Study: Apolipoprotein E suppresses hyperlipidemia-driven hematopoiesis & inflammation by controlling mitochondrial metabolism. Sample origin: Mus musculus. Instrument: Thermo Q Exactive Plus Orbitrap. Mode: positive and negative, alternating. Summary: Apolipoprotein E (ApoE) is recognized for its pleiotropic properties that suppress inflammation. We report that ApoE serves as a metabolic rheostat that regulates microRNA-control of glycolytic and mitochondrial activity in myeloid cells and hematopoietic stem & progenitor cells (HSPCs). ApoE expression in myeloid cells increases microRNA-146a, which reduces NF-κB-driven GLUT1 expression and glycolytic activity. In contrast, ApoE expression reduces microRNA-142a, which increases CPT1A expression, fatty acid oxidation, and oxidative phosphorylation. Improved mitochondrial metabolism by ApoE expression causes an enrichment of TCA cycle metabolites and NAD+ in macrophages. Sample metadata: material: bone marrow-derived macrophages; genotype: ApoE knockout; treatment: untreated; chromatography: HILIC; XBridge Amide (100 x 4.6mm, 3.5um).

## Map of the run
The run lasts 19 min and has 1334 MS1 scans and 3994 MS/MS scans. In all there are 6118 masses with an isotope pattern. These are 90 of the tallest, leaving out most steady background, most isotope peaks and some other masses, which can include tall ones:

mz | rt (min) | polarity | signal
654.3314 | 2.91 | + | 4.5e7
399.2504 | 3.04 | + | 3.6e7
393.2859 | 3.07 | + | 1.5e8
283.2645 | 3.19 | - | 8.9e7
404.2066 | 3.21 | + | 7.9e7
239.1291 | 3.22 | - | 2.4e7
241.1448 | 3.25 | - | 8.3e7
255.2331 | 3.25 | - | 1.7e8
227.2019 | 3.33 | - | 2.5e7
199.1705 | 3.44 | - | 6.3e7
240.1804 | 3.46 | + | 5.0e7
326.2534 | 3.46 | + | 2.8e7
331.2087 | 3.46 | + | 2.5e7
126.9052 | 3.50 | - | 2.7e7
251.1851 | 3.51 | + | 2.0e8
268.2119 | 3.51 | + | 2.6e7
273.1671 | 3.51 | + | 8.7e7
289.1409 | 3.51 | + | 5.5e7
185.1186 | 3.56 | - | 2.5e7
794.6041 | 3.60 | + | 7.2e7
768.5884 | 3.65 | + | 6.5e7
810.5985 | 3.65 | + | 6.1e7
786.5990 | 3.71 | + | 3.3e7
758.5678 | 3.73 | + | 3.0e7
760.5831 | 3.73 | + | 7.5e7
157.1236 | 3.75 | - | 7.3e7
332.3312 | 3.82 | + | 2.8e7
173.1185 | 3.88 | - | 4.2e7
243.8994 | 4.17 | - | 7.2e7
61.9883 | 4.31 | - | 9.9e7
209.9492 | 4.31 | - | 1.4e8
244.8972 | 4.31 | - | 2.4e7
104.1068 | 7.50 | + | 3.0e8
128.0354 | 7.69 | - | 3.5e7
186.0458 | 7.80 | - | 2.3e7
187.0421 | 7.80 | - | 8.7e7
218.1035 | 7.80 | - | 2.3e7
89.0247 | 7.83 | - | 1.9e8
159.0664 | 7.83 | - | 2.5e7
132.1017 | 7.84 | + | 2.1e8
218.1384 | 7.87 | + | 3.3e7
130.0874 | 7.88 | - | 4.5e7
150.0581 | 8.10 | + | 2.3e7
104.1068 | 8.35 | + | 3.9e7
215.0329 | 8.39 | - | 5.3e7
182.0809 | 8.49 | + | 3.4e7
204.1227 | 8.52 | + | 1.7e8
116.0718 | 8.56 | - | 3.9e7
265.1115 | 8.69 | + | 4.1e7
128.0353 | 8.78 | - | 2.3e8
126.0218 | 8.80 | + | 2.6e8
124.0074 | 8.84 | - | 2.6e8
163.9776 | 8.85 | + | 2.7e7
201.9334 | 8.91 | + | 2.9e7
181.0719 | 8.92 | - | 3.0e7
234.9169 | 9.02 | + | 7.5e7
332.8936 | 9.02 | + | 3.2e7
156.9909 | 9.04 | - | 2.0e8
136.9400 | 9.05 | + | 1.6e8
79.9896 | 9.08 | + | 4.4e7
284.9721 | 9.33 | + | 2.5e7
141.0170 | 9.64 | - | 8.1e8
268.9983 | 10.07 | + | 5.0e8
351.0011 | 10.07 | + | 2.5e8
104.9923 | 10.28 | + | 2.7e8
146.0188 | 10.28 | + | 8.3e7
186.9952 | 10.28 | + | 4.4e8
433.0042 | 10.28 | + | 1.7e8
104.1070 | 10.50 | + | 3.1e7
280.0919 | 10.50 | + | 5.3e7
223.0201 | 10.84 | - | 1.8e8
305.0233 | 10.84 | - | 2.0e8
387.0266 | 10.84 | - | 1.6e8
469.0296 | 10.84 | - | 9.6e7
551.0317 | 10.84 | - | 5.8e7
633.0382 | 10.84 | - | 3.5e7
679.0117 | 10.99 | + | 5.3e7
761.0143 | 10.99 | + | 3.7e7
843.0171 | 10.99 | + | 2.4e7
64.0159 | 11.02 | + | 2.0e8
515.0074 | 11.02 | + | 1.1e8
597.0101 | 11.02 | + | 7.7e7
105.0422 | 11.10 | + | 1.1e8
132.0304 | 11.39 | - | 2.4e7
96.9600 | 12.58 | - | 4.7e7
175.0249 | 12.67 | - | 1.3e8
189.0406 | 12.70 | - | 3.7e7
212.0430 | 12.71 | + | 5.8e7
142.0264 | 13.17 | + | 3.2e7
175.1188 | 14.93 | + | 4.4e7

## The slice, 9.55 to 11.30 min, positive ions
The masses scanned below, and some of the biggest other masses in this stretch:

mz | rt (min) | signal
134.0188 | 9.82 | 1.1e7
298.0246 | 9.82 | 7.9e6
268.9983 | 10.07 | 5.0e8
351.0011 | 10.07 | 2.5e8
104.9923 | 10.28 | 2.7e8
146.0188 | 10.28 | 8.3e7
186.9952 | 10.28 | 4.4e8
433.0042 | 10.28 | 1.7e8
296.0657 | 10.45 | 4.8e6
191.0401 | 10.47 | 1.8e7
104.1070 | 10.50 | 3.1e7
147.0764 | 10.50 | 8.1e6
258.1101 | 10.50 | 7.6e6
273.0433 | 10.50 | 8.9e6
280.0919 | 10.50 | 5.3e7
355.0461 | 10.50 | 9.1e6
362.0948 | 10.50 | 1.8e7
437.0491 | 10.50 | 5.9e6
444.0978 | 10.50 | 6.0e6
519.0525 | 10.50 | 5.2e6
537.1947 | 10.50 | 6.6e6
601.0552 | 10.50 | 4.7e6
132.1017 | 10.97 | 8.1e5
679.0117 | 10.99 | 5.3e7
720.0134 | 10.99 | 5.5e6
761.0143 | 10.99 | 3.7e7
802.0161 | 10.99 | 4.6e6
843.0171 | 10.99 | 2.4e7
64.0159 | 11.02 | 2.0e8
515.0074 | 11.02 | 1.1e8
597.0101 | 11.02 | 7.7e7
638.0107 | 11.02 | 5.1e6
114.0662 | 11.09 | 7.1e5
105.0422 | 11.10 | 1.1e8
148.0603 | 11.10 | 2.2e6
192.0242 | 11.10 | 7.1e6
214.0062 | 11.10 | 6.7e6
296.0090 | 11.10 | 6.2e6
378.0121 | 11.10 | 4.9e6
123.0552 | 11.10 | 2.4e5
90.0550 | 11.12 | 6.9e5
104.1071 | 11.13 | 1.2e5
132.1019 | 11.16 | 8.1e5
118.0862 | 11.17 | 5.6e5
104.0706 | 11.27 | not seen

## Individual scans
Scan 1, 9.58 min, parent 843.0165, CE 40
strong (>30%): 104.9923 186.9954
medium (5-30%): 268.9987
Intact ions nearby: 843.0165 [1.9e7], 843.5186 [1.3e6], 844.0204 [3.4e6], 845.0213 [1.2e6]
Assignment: Likely salt cluster ion: C20H30O20Na11+.

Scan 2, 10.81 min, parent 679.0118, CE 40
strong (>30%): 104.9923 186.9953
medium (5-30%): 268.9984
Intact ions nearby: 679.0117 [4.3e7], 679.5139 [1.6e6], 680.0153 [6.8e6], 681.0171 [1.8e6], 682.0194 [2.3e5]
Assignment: Likely salt cluster ion: C16H24O16Na9+.

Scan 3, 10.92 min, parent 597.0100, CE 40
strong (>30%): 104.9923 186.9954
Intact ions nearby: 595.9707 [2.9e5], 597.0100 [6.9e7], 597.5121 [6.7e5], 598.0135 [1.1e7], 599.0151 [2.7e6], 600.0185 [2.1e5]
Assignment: Likely salt cluster ion: C14H21O14Na8+.

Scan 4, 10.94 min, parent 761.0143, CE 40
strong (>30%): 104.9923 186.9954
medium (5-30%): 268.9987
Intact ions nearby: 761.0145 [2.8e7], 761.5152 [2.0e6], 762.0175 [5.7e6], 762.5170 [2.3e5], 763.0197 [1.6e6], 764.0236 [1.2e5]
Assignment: Likely salt cluster ion: C18H27O18Na10+.

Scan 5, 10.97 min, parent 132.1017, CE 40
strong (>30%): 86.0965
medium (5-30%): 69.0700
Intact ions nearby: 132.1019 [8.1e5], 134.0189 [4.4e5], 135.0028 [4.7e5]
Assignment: [M+H]+ of C6H13NO2; a weak lead is Isoleucine, CCC(C)C(N)C(=O)O or something close to it.
Chance of each structure for C6H13NO2 [M+H]+:
0.26 Isoleucine, CCC(C)C(N)C(=O)O
0.09 Leucine, CC(C)CC(N)C(=O)O
0.03 Norleucine, CCCCC(N)C(=O)O
0.62 none of these
Peak assignments:
m/z 69.0700 C5H9+ (loss of CH5NO2)
m/z 86.0965 C5H12N+ (loss of CH2O2)

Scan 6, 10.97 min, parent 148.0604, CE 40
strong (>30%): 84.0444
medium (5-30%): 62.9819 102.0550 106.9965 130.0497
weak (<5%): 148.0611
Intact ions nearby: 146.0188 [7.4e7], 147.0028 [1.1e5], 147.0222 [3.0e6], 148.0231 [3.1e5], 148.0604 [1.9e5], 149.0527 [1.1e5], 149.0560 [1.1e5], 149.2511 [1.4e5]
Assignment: [M+H]+ of C5H9NO4: glutamic acid, NC(CCC(=O)O)C(=O)O. Likely class: Carboxylic acids and derivatives.
Chance of each structure for C5H9NO4 [M+H]+:
0.92 glutamic acid, NC(CCC(=O)O)C(=O)O
0.08 none of these
Peak assignments:
m/z 84.0444 C4H6NO+ (loss of CH2O2 + H2O)
m/z 102.0550 C4H8NO2+ (loss of CH2O2)
m/z 130.0497 C5H8NO3+ (loss of H2O)
m/z 148.0611 C5H10NO4+ (precursor)

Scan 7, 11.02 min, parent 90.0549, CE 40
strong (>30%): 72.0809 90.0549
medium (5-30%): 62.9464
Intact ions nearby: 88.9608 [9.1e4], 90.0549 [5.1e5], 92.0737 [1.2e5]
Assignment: Ion formula C3H8NO2+; adduct and structure open. A better scan would help confirm this. Some main peaks are unassigned, so the spectrum may be mixed.

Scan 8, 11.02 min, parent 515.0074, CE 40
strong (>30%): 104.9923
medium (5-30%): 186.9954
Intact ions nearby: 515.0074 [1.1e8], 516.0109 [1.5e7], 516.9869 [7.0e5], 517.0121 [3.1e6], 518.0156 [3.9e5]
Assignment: Likely salt cluster ion: C12H18O12Na7+.

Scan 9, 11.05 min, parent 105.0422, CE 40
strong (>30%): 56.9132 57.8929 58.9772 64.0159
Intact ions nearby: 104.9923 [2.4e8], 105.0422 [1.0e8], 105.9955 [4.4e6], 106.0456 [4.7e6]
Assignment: Best ion formula, uncertain: C4H6N2Na+. Some main peaks are unassigned, so the spectrum may be mixed. The spectrum may be mixed.

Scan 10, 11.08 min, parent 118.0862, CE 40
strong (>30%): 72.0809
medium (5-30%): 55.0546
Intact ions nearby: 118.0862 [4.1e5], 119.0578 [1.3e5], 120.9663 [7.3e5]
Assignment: Ion formula C5H12NO2+; adduct and structure open. Likely class: Carboxylic acids and derivatives.
Peak assignments:
m/z 55.0546 C4H7+ (loss of CH5NO2)
m/z 72.0809 C4H10N+ (loss of CH2O2)

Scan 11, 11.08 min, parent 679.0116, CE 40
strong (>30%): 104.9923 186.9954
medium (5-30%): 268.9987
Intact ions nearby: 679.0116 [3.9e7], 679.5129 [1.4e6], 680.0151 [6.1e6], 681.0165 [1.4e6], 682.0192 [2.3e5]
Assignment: Likely salt cluster ion: C16H24O16Na9+.

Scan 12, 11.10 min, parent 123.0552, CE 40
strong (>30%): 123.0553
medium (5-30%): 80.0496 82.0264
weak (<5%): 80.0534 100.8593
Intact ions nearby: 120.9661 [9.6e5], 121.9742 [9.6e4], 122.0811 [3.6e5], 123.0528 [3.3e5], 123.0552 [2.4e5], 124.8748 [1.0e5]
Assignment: Ion formula C6H7N2O+; adduct and structure open.

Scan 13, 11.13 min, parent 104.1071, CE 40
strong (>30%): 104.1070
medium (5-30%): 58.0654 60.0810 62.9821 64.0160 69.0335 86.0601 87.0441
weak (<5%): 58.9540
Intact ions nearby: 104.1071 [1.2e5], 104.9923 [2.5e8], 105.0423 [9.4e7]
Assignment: Ion formula C5H14NO+; adduct and structure open. The spectrum may be mixed.

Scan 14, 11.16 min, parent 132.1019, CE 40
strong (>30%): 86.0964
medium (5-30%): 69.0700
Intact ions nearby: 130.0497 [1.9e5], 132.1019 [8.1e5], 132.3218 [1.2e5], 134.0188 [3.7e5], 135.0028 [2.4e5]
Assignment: [M+H]+ of C6H13NO2; a weak lead is Isoleucine, CCC(C)C(N)C(=O)O or something close to it.
Chance of each structure for C6H13NO2 [M+H]+:
0.26 Isoleucine, CCC(C)C(N)C(=O)O
0.09 Leucine, CC(C)CC(N)C(=O)O
0.03 Norleucine, CCCCC(N)C(=O)O
0.62 none of these
Peak assignments:
m/z 69.0700 C5H9+ (loss of CH5NO2)
m/z 86.0964 C5H12N+ (loss of CH2O2)

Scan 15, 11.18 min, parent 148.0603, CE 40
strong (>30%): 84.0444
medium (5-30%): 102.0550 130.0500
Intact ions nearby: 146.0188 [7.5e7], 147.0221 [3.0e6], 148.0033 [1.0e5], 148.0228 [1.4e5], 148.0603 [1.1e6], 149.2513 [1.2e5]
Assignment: Putatively glutamic acid (C5H9NO4, [M+H]+): NC(CCC(=O)O)C(=O)O Stereochemistry is not determined.
Peak assignments:
m/z 84.0444 C4H6NO+ (loss of CH2O2 + H2O)
m/z 102.0550 C4H8NO2+ (loss of CH2O2)
m/z 130.0500 C5H8NO3+ (loss of H2O)

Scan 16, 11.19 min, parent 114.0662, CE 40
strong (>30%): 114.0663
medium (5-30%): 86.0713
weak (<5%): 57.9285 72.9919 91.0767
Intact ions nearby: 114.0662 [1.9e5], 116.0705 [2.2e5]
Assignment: Likely formula C4H7N3O ([M+H]+, ion C4H8N3O+).
Chance of each structure for C4H7N3O [M+H]+:
0.11 Creatinine, CN1CC(=O)NC1=N
0.89 none of these
Peak assignments:
m/z 86.0713 C3H8N3+ (loss of CO)
m/z 114.0663 C4H8N3O+ (precursor)

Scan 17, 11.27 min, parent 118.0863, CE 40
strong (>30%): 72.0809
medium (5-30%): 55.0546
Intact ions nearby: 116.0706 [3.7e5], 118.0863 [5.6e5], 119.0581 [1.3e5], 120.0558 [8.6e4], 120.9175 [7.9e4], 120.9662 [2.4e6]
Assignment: Ion formula C5H12NO2+; adduct and structure open. Likely class: Carboxylic acids and derivatives.
Peak assignments:
m/z 55.0546 C4H7+ (loss of CH5NO2)
m/z 72.0809 C4H10N+ (loss of CH2O2)

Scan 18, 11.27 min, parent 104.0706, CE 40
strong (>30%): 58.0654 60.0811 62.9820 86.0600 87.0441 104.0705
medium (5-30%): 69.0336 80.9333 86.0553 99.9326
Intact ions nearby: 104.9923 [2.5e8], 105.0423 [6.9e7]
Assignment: Likely formula C4H9NO2 ([M+H]+, ion C4H10NO2+).
Chance of each structure for C4H9NO2 [M+H]+:
0.32 gamma-Aminobutyric acid, NCCCC(=O)O
0.03 2-aminobutyric acid, CCC(N)C(=O)O
0.65 none of these
Peak assignments:
m/z 58.0654 C3H8N+ (loss of CH2O2)
m/z 60.0811 C3H10N+ (loss of CO2)
m/z 69.0336 C4H5O+ (loss of H2O + NH3)
m/z 86.0600 C4H8NO+ (loss of H2O)
m/z 87.0441 C4H7O2+ (loss of NH3)
m/z 104.0705 C4H10NO2+ (precursor)

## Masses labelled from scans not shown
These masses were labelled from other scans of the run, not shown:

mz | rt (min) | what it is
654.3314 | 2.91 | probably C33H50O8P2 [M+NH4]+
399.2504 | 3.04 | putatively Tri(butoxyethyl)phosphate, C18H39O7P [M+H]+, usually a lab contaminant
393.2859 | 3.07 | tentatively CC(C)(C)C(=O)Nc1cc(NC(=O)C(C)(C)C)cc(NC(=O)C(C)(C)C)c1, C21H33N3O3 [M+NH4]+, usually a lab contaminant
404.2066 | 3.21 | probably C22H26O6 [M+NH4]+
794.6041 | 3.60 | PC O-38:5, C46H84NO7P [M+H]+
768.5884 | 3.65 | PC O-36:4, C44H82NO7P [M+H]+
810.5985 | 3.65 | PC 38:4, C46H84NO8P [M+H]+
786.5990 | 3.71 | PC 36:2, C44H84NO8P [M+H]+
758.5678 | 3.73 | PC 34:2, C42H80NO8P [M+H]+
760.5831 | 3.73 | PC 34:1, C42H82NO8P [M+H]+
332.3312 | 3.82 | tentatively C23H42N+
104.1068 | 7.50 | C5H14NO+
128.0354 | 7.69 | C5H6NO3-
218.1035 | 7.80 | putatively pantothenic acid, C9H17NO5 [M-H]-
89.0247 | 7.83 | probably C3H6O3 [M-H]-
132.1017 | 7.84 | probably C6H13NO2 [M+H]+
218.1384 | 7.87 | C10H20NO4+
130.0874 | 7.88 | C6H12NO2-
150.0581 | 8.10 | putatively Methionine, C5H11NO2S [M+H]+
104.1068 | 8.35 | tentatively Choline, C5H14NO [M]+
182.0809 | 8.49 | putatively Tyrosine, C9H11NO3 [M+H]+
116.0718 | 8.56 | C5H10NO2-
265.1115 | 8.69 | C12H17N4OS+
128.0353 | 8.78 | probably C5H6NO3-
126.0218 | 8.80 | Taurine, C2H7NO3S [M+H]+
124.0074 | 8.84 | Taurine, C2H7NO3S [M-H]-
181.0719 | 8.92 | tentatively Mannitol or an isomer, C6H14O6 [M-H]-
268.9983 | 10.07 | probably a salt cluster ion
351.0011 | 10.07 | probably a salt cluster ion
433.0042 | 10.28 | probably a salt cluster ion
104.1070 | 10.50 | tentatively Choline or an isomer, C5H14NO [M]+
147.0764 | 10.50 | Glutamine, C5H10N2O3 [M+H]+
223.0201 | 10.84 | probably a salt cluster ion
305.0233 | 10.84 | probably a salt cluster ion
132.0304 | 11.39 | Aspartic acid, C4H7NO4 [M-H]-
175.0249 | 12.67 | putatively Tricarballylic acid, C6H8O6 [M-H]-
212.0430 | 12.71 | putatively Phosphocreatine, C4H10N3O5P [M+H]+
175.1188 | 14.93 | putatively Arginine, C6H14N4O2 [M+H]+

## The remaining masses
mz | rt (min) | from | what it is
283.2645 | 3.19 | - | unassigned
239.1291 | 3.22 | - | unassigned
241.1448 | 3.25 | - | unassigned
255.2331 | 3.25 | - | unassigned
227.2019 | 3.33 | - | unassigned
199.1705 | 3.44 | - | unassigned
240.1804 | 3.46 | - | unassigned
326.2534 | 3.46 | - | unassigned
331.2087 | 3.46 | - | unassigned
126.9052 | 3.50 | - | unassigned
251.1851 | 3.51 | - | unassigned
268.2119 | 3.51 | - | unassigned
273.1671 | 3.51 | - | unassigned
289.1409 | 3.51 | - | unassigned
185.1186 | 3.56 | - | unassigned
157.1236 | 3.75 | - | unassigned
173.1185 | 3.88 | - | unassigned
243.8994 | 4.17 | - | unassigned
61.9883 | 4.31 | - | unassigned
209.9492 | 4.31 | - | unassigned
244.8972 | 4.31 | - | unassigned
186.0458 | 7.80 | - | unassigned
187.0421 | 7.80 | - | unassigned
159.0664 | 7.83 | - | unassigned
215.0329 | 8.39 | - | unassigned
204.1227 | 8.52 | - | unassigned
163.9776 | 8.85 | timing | probably [M+K]+ of the molecule that gives 126.0218 (Taurine)
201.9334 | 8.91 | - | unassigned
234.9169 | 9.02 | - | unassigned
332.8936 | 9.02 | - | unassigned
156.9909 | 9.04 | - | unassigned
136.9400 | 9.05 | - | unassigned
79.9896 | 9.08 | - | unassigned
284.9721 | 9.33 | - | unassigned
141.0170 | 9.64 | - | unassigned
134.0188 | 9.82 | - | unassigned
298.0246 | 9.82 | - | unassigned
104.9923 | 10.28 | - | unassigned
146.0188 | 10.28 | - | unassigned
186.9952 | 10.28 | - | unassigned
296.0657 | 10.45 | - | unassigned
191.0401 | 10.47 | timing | probably [M+2Na-H]+ of the molecule that gives 147.0764 (Glutamine)
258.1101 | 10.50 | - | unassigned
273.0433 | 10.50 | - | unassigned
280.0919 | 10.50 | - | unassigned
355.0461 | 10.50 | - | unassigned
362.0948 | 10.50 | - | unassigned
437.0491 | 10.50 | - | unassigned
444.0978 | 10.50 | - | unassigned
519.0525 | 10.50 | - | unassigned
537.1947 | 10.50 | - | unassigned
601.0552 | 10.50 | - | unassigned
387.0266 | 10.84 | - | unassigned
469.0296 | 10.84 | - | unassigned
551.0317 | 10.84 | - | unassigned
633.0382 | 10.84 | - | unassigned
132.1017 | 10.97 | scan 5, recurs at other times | tentatively Isoleucine or an isomer, C6H13NO2 [M+H]+ (perhaps background, or a peak's tail)
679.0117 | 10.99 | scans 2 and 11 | probably a salt cluster ion
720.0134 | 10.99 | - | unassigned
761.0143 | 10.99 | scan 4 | probably a salt cluster ion
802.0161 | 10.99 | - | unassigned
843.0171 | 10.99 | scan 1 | probably a salt cluster ion
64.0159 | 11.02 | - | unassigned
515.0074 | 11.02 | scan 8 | probably a salt cluster ion
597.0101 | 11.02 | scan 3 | probably a salt cluster ion
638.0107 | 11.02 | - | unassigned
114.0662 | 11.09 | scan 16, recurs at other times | probably C4H7N3O [M+H]+ (perhaps background, or a peak's tail)
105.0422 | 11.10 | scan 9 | tentatively C4H6N2Na+ (the spectrum may be mixed)
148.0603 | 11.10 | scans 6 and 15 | glutamic acid, C5H9NO4 [M+H]+
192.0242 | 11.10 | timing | probably [M+2Na-H]+ of the molecule that gives 148.0603 (glutamic acid)
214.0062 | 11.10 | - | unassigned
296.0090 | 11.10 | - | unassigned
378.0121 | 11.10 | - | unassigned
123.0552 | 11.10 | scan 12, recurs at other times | probably C6H7N2O+ (perhaps background, or a peak's tail)
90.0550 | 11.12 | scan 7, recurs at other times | probably C3H8NO2+ (the spectrum may be mixed) (perhaps background, or a peak's tail)
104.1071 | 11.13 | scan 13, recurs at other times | probably C5H14NO+ (the spectrum may be mixed) (perhaps background, or a peak's tail)
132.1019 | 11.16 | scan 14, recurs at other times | tentatively Isoleucine or an isomer, C6H13NO2 [M+H]+ (perhaps background, or a peak's tail)
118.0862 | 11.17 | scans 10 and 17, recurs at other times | C5H12NO2+ (perhaps background, or a peak's tail)
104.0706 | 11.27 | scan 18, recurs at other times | probably C4H9NO2 [M+H]+ (not in the survey scan, so doubtful) (perhaps background, or a peak's tail)
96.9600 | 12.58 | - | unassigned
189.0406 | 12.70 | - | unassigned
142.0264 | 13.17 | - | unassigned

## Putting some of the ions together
- At 8.80 min, 2 masses probably come from one molecule, Taurine (C2H7NO3S): 126.0218 [M+H]+ and 163.9776 [M+K]+.
- At 10.50 min, 2 masses probably come from one molecule, Glutamine (C5H10N2O3): 147.0764 [M+H]+ and 191.0401 [M+2Na-H]+.
- At 11.10 min, 2 masses probably come from one molecule, glutamic acid (C5H9NO4): 148.0603 [M+H]+ and 192.0242 [M+2Na-H]+.